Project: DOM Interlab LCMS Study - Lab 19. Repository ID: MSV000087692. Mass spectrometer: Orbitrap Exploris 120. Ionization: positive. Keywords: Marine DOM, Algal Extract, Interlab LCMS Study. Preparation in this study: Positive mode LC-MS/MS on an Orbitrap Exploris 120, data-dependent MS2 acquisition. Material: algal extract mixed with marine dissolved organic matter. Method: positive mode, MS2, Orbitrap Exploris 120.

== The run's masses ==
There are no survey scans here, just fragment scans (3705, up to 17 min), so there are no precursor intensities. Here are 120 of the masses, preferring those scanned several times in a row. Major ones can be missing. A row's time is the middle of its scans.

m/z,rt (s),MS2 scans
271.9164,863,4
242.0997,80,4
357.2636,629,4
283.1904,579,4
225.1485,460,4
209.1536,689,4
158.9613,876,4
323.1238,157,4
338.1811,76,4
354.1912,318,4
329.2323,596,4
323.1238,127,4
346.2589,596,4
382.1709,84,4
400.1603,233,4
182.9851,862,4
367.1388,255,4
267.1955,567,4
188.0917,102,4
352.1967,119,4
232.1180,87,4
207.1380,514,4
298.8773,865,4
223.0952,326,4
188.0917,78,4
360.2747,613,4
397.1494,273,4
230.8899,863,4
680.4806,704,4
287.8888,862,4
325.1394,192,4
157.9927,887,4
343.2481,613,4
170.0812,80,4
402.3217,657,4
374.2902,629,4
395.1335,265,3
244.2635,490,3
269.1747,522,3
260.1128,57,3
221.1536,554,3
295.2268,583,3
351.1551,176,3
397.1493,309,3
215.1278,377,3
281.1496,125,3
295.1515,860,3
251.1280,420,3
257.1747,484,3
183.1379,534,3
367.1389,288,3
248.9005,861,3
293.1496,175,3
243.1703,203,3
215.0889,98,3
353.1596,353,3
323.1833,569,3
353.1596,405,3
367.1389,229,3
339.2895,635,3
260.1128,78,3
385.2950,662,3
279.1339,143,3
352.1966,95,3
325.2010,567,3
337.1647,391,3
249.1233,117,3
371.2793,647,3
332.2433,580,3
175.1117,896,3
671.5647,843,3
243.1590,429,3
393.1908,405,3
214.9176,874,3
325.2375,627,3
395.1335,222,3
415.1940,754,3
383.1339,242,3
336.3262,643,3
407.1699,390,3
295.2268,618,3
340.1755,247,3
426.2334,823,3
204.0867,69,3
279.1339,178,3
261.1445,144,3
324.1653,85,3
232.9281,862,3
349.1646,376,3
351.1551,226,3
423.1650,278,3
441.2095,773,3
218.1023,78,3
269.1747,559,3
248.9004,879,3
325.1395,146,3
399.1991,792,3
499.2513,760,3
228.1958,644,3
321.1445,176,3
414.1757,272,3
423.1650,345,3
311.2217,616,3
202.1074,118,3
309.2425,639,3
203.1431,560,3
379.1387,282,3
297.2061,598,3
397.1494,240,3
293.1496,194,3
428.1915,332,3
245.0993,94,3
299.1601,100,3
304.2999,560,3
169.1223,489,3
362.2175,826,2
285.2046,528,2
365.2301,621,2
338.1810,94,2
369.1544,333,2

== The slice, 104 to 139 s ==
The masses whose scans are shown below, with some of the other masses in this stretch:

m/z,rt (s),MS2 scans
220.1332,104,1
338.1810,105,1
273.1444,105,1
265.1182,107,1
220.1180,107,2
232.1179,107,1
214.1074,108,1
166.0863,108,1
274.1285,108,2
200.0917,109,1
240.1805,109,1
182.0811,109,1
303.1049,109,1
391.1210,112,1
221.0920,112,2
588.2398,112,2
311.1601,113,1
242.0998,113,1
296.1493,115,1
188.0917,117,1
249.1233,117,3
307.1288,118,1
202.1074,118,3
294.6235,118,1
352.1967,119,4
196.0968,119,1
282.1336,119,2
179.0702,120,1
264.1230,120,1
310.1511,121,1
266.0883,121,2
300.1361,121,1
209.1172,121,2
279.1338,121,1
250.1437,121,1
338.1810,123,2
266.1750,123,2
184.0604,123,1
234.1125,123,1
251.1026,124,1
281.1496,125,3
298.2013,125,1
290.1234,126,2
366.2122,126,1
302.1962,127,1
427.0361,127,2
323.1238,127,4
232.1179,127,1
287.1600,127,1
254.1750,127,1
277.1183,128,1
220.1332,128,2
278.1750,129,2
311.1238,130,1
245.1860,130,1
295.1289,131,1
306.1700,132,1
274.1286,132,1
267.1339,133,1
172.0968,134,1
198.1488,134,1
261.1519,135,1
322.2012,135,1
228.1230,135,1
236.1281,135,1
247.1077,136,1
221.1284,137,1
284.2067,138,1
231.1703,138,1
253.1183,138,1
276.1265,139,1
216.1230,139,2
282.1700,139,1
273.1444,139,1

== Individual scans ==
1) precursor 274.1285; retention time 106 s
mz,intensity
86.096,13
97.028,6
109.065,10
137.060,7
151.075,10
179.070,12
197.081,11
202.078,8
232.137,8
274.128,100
Tentative composition C12H20NO6+. Confidence 0.84.
Annotated peaks: m/z 86.096 C5H12N+ | m/z 97.028 C5H5O2+ | m/z 109.065 C7H9O+ | m/z 137.060 C8H9O2+ | m/z 151.075 C9H11O2+ | m/z 179.070 C10H11O3+ | m/z 197.081 C10H13O4+ (loss of C2H7NO2) | m/z 274.128 C12H20NO6+ (precursor)

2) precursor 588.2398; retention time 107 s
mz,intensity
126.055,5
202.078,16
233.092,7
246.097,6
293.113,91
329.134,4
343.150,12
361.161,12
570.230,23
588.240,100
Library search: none. Tentative formulas, best first: C25H38N3O13+ 0.39. Mass differences fit H2O to 570.230. Low-mass fragments fit 126.055 C6H8NO2+.

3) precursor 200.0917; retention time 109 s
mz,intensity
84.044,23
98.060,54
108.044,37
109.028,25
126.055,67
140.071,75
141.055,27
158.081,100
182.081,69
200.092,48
The ion is C9H14NO4+. Confidence 1.00.
Annotated peaks: m/z 84.044 C4H6NO+ | m/z 98.060 C5H8NO+ | m/z 108.044 C6H6NO+ (loss of C3H8O3) | m/z 109.028 C6H5O2+ (loss of C3H9NO2) | m/z 126.055 C6H8NO2+ (loss of C3H6O2) | m/z 140.071 C7H10NO2+ (loss of C2H4O2) | m/z 141.055 C7H9O3+ (loss of C2H5NO) | m/z 158.081 C7H12NO3+ (loss of C2H2O) | m/z 182.081 C9H12NO3+ (loss of H2O) | m/z 200.092 C9H14NO4+ (precursor)

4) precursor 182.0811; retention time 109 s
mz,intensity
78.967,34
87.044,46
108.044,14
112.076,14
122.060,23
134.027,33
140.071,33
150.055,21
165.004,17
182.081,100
The ion is C9H12NO3+. Confidence 0.99.
Annotated peaks: m/z 87.044 C4H7O2+ (loss of C5H5NO) | m/z 108.044 C6H6NO+ (loss of C3H6O2) | m/z 112.076 C6H10NO+ (loss of C3H2O2) | m/z 122.060 C7H8NO+ (loss of C2H4O2) | m/z 140.071 C7H10NO2+ (loss of C2H2O) | m/z 150.055 C8H8NO2+ (loss of CH4O) | m/z 182.081 C9H12NO3+ (precursor)

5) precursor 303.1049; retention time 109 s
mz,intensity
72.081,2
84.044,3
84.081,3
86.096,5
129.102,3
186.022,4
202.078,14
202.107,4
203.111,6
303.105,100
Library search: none. Formula: undetermined. Low-mass fragments fit 129.102 C6H13N2O+, 86.096 C5H12N+, 84.081 C5H10N+, 84.044 C4H6NO+, 72.081 C4H10N+.

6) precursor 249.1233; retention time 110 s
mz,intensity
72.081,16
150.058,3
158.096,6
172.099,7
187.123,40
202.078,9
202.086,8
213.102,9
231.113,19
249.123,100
C13H17N2O3+; most likely C13H16N2O3 as [M+H]+. No structure assigned. Confidence 0.85.
Annotated peaks: m/z 72.081 C4H10N+ | m/z 158.096 C11H12N+ (loss of C2H5NO3) | m/z 172.099 C11H12N2+• | m/z 187.123 C12H15N2+ (loss of CH2O3) | m/z 213.102 C13H13N2O+ (loss of 2 H2O) | m/z 231.113 C13H15N2O2+ (loss of H2O) | m/z 249.123 C13H17N2O3+ (precursor)

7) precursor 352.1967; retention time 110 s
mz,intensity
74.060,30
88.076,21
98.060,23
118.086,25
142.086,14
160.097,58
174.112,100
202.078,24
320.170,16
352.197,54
C15H30NO8+; most likely C15H29NO8 as [M+H]+. No structure assigned. Confidence 0.93.
Annotated peaks: m/z 74.060 C3H8NO+ | m/z 88.076 C4H10NO+ | m/z 98.060 C5H8NO+ | m/z 118.086 C5H12NO2+ | m/z 142.086 C7H12NO2+ | m/z 160.097 C7H14NO3+ | m/z 174.112 C8H16NO3+ | m/z 320.170 C14H26NO7+ (loss of CH4O) | m/z 352.197 C15H30NO8+ (precursor)

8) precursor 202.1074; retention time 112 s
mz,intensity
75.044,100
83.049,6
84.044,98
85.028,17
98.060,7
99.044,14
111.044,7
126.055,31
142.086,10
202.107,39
The ion is C9H16NO4+. Confidence 1.00.
Annotated peaks: m/z 75.044 C3H7O2+ | m/z 83.049 C5H7O+ | m/z 84.044 C4H6NO+ | m/z 85.028 C4H5O2+ | m/z 98.060 C5H8NO+ | m/z 99.044 C5H7O2+ | m/z 111.044 C6H7O2+ (loss of C3H9NO2) | m/z 126.055 C6H8NO2+ (loss of C3H8O2) | m/z 142.086 C7H12NO2+ (loss of C2H4O2) | m/z 202.107 C9H16NO4+ (precursor)

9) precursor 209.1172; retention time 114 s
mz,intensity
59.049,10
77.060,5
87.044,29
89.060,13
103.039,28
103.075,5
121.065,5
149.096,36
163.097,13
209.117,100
The ion is C12H17O3+. Confidence 1.00.
Annotated peaks: m/z 59.049 C3H7O+ | m/z 77.060 C3H9O2+ | m/z 87.044 C4H7O2+ | m/z 103.039 C4H7O3+ | m/z 103.075 C5H11O2+ | m/z 121.065 C8H9O+ (loss of C4H8O2) | m/z 149.096 C10H13O+ (loss of C2H4O2) | m/z 209.117 C12H17O3+ (precursor)

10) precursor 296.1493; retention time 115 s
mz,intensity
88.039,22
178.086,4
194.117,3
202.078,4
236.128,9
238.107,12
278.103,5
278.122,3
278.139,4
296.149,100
The ion is C15H22NO5+. Confidence 0.99.
Annotated peaks: m/z 88.039 C3H6NO2+ | m/z 178.086 C10H12NO2+ | m/z 194.117 C11H16NO2+ | m/z 236.128 C13H18NO3+ (loss of C2H4O2) | m/z 238.107 C12H16NO4+ (loss of C3H6O) | m/z 278.139 C15H20NO4+ (loss of H2O) | m/z 296.149 C15H22NO5+ (precursor)

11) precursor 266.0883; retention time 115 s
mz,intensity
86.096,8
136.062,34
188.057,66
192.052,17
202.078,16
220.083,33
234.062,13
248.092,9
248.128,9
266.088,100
C10H12N5O4+; most likely C10H11N5O4 as [M+H]+. No structure assigned. Confidence 0.94.
Structure candidates for C10H11N5O4 [M+H]+, most likely first: COC(=O)CC(Nc1ncnc2nc[nH]c12)C(=O)O (in silico) 0.10 | 2-(7H-purin-6-ylamino)pentanedioic acid, O=C(O)CCC(Nc1ncnc2nc[nH]c12)C(=O)O 0.04 | something else 0.86
Annotated peaks: m/z 136.062 C5H6N5+ | m/z 188.057 C8H6N5O+ (loss of C2H6O3) | m/z 192.052 C7H6N5O2+ (loss of C3H6O2) | m/z 220.083 C9H10N5O2+ (loss of CH2O2) | m/z 234.062 C9H8N5O3+ (loss of CH4O) | m/z 266.088 C10H12N5O4+ (precursor)

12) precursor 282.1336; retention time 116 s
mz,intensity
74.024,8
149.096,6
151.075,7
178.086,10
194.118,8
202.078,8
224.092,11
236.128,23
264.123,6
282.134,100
C14H20NO5+; most likely C14H19NO5 as [M+H]+. No structure assigned. Confidence 0.91.
Structure candidates for C14H19NO5 [M+H]+, most likely first: CC(=O)C=CC=C(C)C1CNC(C(=O)O)C1CC(=O)O (in silico) 0.22 | something else 0.78
Annotated peaks: m/z 74.024 C2H4NO2+ | m/z 149.096 C10H13O+ | m/z 151.075 C9H11O2+ | m/z 178.086 C10H12NO2+ | m/z 194.118 C11H16NO2+ (loss of C3H4O3) | m/z 224.092 C11H14NO4+ (loss of C3H6O) | m/z 236.128 C13H18NO3+ (loss of CH2O2) | m/z 264.123 C14H18NO4+ (loss of H2O) | m/z 282.134 C14H20NO5+ (precursor)

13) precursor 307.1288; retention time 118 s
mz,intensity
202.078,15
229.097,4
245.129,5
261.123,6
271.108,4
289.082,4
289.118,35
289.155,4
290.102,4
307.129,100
The ion is C15H19N2O5+. Confidence 1.00.
Annotated peaks: m/z 229.097 C13H13N2O2+ (loss of C2H6O3) | m/z 245.129 C14H17N2O2+ (loss of CH2O3) | m/z 261.123 C14H17N2O3+ (loss of CH2O2) | m/z 271.108 C15H15N2O3+ (loss of 2 H2O) | m/z 289.118 C15H17N2O4+ (loss of H2O) | m/z 290.102 C15H16NO5+ (loss of NH3) | m/z 307.129 C15H19N2O5+ (precursor)

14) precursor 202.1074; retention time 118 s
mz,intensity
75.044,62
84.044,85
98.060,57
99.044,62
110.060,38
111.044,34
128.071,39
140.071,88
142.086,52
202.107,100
The ion is C9H16NO4+. Confidence 1.00.
Annotated peaks: m/z 75.044 C3H7O2+ | m/z 84.044 C4H6NO+ | m/z 98.060 C5H8NO+ | m/z 99.044 C5H7O2+ | m/z 110.060 C6H8NO+ (loss of C3H8O3) | m/z 111.044 C6H7O2+ (loss of C3H9NO2) | m/z 128.071 C6H10NO2+ (loss of C3H6O2) | m/z 140.071 C7H10NO2+ (loss of C2H6O2) | m/z 142.086 C7H12NO2+ (loss of C2H4O2) | m/z 202.107 C9H16NO4+ (precursor)

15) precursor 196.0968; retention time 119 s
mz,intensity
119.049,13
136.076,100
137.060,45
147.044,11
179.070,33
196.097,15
[M+H]+, C10H13NO3, NC(Cc1ccc(O)cc1)C(=O)OC, Tyrosine methyl ester [level 2]. Compound class: Organic acids and derivatives > Carboxylic acids and derivatives.
Annotated peaks: m/z 119.049 C8H7O+ (loss of C2H7NO2) | m/z 136.076 C8H10NO+ tyrosine immonium | m/z 137.060 C8H9O2+ (loss of C2H5NO) | m/z 147.044 C9H7O2+ | m/z 179.070 C10H11O3+ (loss of NH3) | m/z 196.097 C10H14NO3+ (precursor)

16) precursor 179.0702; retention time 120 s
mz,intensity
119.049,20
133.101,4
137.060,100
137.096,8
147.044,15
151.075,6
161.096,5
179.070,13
Comes out with scan 15, and the two masses fit one molecule, C10H13NO3, as [M+H]+ there and [M+H-NH3]+ here. That would make the ion C10H11O3+.
Annotated peaks: m/z 119.049 C8H7O+ (loss of C2H4O2) | m/z 137.060 C8H9O2+ (loss of C2H2O) | m/z 147.044 C9H7O2+ (loss of CH4O) | m/z 151.075 C9H11O2+ (loss of CO) | m/z 179.070 C10H11O3+ (precursor)

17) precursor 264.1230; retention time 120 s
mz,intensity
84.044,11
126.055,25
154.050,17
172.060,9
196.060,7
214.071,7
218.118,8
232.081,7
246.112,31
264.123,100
The ion is C14H18NO4+. Confidence 1.00.
Annotated peaks: m/z 84.044 C4H6NO+ | m/z 126.055 C6H8NO2+ | m/z 154.050 C7H8NO3+ | m/z 172.060 C7H10NO4+ (loss of C7H8) | m/z 196.060 C9H10NO4+ (loss of C5H8) | m/z 218.118 C13H16NO2+ (loss of CH2O2) | m/z 246.112 C14H16NO3+ (loss of H2O) | m/z 264.123 C14H18NO4+ (precursor)

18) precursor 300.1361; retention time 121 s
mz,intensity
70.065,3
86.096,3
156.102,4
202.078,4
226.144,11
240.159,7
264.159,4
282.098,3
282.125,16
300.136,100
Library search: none. Tentative formulas, best first: C14H23NO4P+ 0.72; C15H23ClNO3+ 0.26. Top candidate: [M+H]+ of C14H22NO4P. Under C14H23NO4P+: fragment formulas: 282.125 C14H21NO3P+, 86.096 C5H12N+, 70.065 C4H8N+. Mass differences fit H2O to 282.125.

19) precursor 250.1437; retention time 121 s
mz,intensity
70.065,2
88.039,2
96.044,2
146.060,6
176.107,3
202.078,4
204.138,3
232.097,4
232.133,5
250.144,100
The ion is C14H20NO3+. Confidence 0.99.
Annotated peaks: m/z 70.065 C4H8N+ | m/z 88.039 C3H6NO2+ | m/z 96.044 C5H6NO+ | m/z 146.060 C9H8NO+ | m/z 176.107 C11H14NO+ (loss of C3H6O2) | m/z 204.138 C13H18NO+ (loss of CH2O2) | m/z 232.133 C14H18NO2+ (loss of H2O) | m/z 250.144 C14H20NO3+ (precursor)

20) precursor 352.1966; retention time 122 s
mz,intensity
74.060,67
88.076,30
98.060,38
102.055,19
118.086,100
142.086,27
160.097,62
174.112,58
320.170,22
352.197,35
C15H30NO8+; most likely C15H29NO8 as [M+H]+. No structure assigned. Confidence 0.95.
Annotated peaks: m/z 74.060 C3H8NO+ | m/z 88.076 C4H10NO+ | m/z 98.060 C5H8NO+ | m/z 102.055 C4H8NO2+ | m/z 118.086 C5H12NO2+ | m/z 142.086 C7H12NO2+ | m/z 160.097 C7H14NO3+ | m/z 174.112 C8H16NO3+ | m/z 320.170 C14H26NO7+ (loss of CH4O) | m/z 352.197 C15H30NO8+ (precursor)

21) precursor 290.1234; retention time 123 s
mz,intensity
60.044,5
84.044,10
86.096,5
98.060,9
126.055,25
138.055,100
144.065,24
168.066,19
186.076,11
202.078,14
The ion is C12H20NO7+. Confidence 1.00. Likely class: Organooxygen compounds.
Structure candidates for C12H19NO7 [M+H]+, most likely first: C=C(C)C(=O)OC1OC(CO)C(O)C(O)C1NC(C)=O 0.13 | CC(=O)N(C(=O)C1CC1)C1C(O)OC(CO)C(O)C1O (in silico) 0.04 | C=C(C)C(=O)OCC1OC(O)C(NC(C)=O)C(O)C1O 0.03 | something else 0.80
Annotated peaks: m/z 60.044 C2H6NO+ | m/z 84.044 C4H6NO+ | m/z 86.096 C5H12N+ | m/z 98.060 C5H8NO+ | m/z 126.055 C6H8NO2+ | m/z 138.055 C7H8NO2+ | m/z 144.065 C6H10NO3+ | m/z 168.066 C8H10NO3+ | m/z 186.076 C8H12NO4+

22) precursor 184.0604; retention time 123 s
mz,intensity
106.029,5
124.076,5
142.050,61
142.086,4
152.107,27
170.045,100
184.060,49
C8H10NO4+; most likely C8H9NO4 as [M+H]+. No structure assigned. Confidence 0.99. Likely class: Pyridines and derivatives.
Structure candidates for C8H9NO4 [M+H]+, most likely first: methyl 5-(dihydroxymethyl)pyridine-2-carboxylate, COC(=O)c1ccc(C(O)O)cn1 0.16 | something else 0.84
Annotated peaks: m/z 106.029 C6H4NO+ (loss of C2H6O3) | m/z 142.050 C6H8NO3+ (loss of C2H2O) | m/z 170.045 C7H8NO4+ (loss of CH2) | m/z 184.060 C8H10NO4+ (precursor)

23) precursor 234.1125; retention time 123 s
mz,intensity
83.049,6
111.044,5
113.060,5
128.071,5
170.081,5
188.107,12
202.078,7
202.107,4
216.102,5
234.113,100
The ion is C13H16NO3+. Confidence 0.99.
Annotated peaks: m/z 83.049 C5H7O+ | m/z 111.044 C6H7O2+ | m/z 113.060 C6H9O2+ | m/z 128.071 C6H10NO2+ | m/z 170.081 C8H12NO3+ (loss of C5H4) | m/z 188.107 C12H14NO+ (loss of CH2O2) | m/z 216.102 C13H14NO2+ (loss of H2O) | m/z 234.113 C13H16NO3+ (precursor)

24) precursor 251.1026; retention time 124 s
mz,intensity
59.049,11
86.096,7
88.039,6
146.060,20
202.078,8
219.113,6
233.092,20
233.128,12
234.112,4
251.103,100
The ion is C12H15N2O4+. Confidence 0.99.
Annotated peaks: m/z 59.049 C3H7O+ | m/z 88.039 C3H6NO2+ | m/z 146.060 C9H8NO+ | m/z 233.092 C12H13N2O3+ (loss of H2O) | m/z 251.103 C12H15N2O4+ (precursor)

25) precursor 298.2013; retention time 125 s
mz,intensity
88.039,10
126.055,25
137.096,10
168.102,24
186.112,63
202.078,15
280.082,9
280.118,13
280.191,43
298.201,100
C16H28NO4+; most likely C16H27NO4 as [M+H]+. No structure assigned. Confidence 0.75.
Annotated peaks: m/z 88.039 C3H6NO2+ | m/z 126.055 C6H8NO2+ | m/z 137.096 C9H13O+ | m/z 168.102 C9H14NO2+ | m/z 186.112 C9H16NO3+ | m/z 280.191 C16H26NO3+ (loss of H2O) | m/z 298.201 C16H28NO4+ (precursor)

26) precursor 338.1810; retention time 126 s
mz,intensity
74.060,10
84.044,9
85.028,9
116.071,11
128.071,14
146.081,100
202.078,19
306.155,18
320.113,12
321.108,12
C14H28NO8+; most likely C14H27NO8 as [M+H]+. No structure assigned. Confidence 0.93. Likely class: Organooxygen compounds.
Annotated peaks: m/z 74.060 C3H8NO+ | m/z 84.044 C4H6NO+ | m/z 85.028 C4H5O2+ | m/z 116.071 C5H10NO2+ | m/z 128.071 C6H10NO2+ | m/z 146.081 C6H12NO3+ | m/z 306.155 C13H24NO7+ (loss of CH4O)

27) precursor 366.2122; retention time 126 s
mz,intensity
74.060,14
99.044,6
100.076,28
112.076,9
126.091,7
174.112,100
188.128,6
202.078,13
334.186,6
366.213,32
C16H32NO8+; most likely C16H31NO8 as [M+H]+. No structure assigned. Confidence 0.94.
Annotated peaks: m/z 74.060 C3H8NO+ | m/z 99.044 C5H7O2+ | m/z 100.076 C5H10NO+ | m/z 112.076 C6H10NO+ | m/z 126.091 C7H12NO+ | m/z 174.112 C8H16NO3+ | m/z 188.128 C9H18NO3+ | m/z 334.186 C15H28NO7+ (loss of CH4O) | m/z 366.213 C16H32NO8+ (precursor)

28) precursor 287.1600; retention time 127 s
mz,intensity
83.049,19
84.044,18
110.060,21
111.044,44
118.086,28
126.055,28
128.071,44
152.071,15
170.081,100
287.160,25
The ion is C13H23N2O5+. Confidence 0.98.
Annotated peaks: m/z 83.049 C5H7O+ | m/z 84.044 C4H6NO+ | m/z 110.060 C6H8NO+ | m/z 111.044 C6H7O2+ | m/z 118.086 C5H12NO2+ | m/z 126.055 C6H8NO2+ | m/z 128.071 C6H10NO2+ | m/z 152.071 C8H10NO2+ | m/z 170.081 C8H12NO3+ | m/z 287.160 C13H23N2O5+ (precursor)

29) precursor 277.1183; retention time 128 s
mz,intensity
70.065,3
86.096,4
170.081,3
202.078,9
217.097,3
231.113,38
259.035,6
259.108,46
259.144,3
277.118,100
The ion is C14H17N2O4+. Confidence 1.00.
Annotated peaks: m/z 70.065 C4H8N+ | m/z 86.096 C5H12N+ | m/z 170.081 C8H12NO3+ | m/z 217.097 C12H13N2O2+ (loss of C2H4O2) | m/z 231.113 C13H15N2O2+ (loss of CH2O2) | m/z 259.108 C14H15N2O3+ (loss of H2O) | m/z 277.118 C14H17N2O4+ (precursor)

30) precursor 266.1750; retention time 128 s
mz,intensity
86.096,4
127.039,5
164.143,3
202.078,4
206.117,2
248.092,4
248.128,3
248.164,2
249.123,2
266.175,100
Tentative composition C15H24NO3+.

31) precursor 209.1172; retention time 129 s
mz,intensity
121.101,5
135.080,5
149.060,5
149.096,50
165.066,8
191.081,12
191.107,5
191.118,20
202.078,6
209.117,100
C12H17O3+; most likely C12H16O3 as [M+H]+. No structure assigned. Confidence 0.81.
Annotated peaks: m/z 135.080 C9H11O+ (loss of C3H6O2) | m/z 149.060 C9H9O2+ (loss of C3H8O) | m/z 149.096 C10H13O+ (loss of C2H4O2) | m/z 191.107 C12H15O2+ (loss of H2O) | m/z 209.117 C12H17O3+ (precursor)

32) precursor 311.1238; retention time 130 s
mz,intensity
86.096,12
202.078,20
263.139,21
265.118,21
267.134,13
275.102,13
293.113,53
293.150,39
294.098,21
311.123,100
C14H19N2O6+; most likely C14H18N2O6 as [M+H]+. No structure assigned. Confidence 0.83.
Structure candidates for C14H18N2O6 [M+H]+, most likely first: NC(=O)CCC(NC(Cc1ccc(O)cc1)C(=O)O)C(=O)O 0.27 | O=C(O)CCCCN=CC=C1C=C(C(=O)O)NC(C(=O)O)C1 0.08 | Glutamyltyrosine, NC(CCC(=O)NC(Cc1ccc(O)cc1)C(=O)O)C(=O)O 0.08 | NC(CCC(=O)O)C(=O)C(N)(Cc1ccc(O)cc1)C(=O)O 0.03 | Valine-betaxanthin, CC(C)C(N=CC=C1C=C(C(=O)O)NC(C(=O)O)C1)C(=O)O 0.03 | something else 0.51
Annotated peaks: m/z 86.096 C5H12N+ | m/z 265.118 C13H17N2O4+ (loss of CH2O2) | m/z 267.134 C13H19N2O4+ (loss of CO2) | m/z 275.102 C14H15N2O4+ (loss of 2 H2O) | m/z 293.113 C14H17N2O5+ (loss of H2O) | m/z 294.098 C14H16NO6+ (loss of NH3) | m/z 311.123 C14H19N2O6+ (precursor)

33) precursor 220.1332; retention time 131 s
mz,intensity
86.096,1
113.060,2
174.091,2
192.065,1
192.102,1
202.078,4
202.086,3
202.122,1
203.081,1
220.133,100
Tentative composition C13H18NO2+. Confidence 0.79.
Annotated peaks: m/z 86.096 C5H12N+ | m/z 113.060 C6H9O2+ | m/z 174.091 C11H12NO+ (loss of C2H6O) | m/z 192.102 C11H14NO2+ (loss of C2H4) | m/z 202.122 C13H16NO+ (loss of H2O) | m/z 220.133 C13H18NO2+ (precursor)

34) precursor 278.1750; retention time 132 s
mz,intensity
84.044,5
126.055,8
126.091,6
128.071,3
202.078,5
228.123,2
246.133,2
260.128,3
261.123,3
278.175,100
Tentative composition C16H24NO3+. Confidence 0.82.
Annotated peaks: m/z 84.044 C4H6NO+ | m/z 126.055 C6H8NO2+ | m/z 126.091 C7H12NO+ | m/z 128.071 C6H10NO2+ | m/z 278.175 C16H24NO3+ (precursor)

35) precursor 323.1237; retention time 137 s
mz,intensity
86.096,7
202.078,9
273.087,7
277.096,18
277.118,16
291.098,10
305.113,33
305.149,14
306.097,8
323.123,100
Tentative composition C15H19N2O6+. Confidence 0.88.
Annotated peaks: m/z 86.096 C5H12N+ | m/z 273.087 C14H13N2O4+ | m/z 277.118 C14H17N2O4+ (loss of CH2O2) | m/z 291.098 C14H15N2O5+ (loss of CH4O) | m/z 305.113 C15H17N2O5+ (loss of H2O) | m/z 306.097 C15H16NO6+ (loss of NH3) | m/z 323.123 C15H19N2O6+ (precursor)

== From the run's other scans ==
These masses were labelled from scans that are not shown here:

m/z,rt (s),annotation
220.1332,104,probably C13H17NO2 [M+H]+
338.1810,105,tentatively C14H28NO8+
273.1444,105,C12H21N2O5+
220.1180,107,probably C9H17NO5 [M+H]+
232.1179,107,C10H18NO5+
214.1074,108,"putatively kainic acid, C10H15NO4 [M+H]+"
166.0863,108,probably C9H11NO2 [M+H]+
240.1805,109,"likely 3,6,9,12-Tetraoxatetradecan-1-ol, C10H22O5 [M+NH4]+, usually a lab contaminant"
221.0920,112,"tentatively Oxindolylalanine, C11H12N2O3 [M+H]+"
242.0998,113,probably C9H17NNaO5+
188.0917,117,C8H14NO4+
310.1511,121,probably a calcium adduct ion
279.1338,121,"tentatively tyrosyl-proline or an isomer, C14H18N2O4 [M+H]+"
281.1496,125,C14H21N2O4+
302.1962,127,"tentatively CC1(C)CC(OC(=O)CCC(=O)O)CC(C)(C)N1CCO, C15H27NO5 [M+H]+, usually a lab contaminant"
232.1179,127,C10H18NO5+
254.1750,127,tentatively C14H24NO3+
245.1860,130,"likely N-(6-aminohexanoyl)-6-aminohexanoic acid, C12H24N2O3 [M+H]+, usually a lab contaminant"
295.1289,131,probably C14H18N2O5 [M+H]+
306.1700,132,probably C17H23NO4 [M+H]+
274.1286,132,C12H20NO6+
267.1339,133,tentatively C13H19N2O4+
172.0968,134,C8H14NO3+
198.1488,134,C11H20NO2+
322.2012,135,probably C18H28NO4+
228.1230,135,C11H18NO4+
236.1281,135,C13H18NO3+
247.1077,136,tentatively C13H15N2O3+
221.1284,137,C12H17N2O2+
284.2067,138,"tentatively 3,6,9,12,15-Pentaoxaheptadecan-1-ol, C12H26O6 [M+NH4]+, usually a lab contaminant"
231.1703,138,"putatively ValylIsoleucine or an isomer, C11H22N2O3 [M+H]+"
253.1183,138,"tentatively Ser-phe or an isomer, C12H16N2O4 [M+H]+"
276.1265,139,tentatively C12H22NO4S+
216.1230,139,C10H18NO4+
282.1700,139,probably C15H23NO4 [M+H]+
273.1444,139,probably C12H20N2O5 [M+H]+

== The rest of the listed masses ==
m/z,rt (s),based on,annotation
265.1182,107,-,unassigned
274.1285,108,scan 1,tentatively C12H20NO6+
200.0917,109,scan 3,C9H14NO4+
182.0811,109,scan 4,C9H12NO3+
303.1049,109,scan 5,unassigned
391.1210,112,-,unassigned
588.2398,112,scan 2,unassigned
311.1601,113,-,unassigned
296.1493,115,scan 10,C15H22NO5+
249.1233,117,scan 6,probably C13H16N2O3 [M+H]+
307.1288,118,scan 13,C15H19N2O5+
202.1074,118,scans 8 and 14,C9H16NO4+
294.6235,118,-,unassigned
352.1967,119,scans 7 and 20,probably C15H29NO8 [M+H]+
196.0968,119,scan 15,"putatively Tyrosine methyl ester, C10H13NO3 [M+H]+"
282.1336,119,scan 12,probably C14H19NO5 [M+H]+
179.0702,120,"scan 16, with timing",probably [M+H-NH3]+ of the molecule that gives 196.0968 (putatively Tyrosine methyl ester)
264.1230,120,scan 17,C14H18NO4+
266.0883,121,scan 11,probably C10H11N5O4 [M+H]+
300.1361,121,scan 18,unassigned
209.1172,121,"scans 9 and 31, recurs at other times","probably C12H16O3 [M+H]+ (perhaps background, or a peak's tail)"
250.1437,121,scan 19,C14H20NO3+
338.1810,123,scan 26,probably C14H27NO8 [M+H]+
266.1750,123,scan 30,tentatively C15H24NO3+
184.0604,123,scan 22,probably C8H9NO4 [M+H]+
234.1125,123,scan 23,C13H16NO3+
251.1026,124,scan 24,C12H15N2O4+
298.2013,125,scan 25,probably C16H27NO4 [M+H]+
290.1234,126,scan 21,C12H20NO7+
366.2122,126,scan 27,probably C16H31NO8 [M+H]+
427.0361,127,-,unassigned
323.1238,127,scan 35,tentatively C15H19N2O6+
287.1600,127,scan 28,C13H23N2O5+
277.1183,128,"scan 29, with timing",probably [M+H-H2O]+ of the molecule that gives 295.1289 (C14H18N2O5)
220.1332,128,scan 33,tentatively C13H18NO2+
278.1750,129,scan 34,tentatively C16H24NO3+
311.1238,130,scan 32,probably C14H18N2O6 [M+H]+
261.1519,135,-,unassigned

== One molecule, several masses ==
- At 119 s, 2 masses probably come from one molecule, putatively Tyrosine methyl ester (C10H13NO3): 196.0968 [M+H]+ and 179.0702 [M+H-NH3]+.
- At 131 s, 2 masses probably come from one molecule, C14H18N2O5: 295.1289 [M+H]+ and 277.1183 [M+H-H2O]+.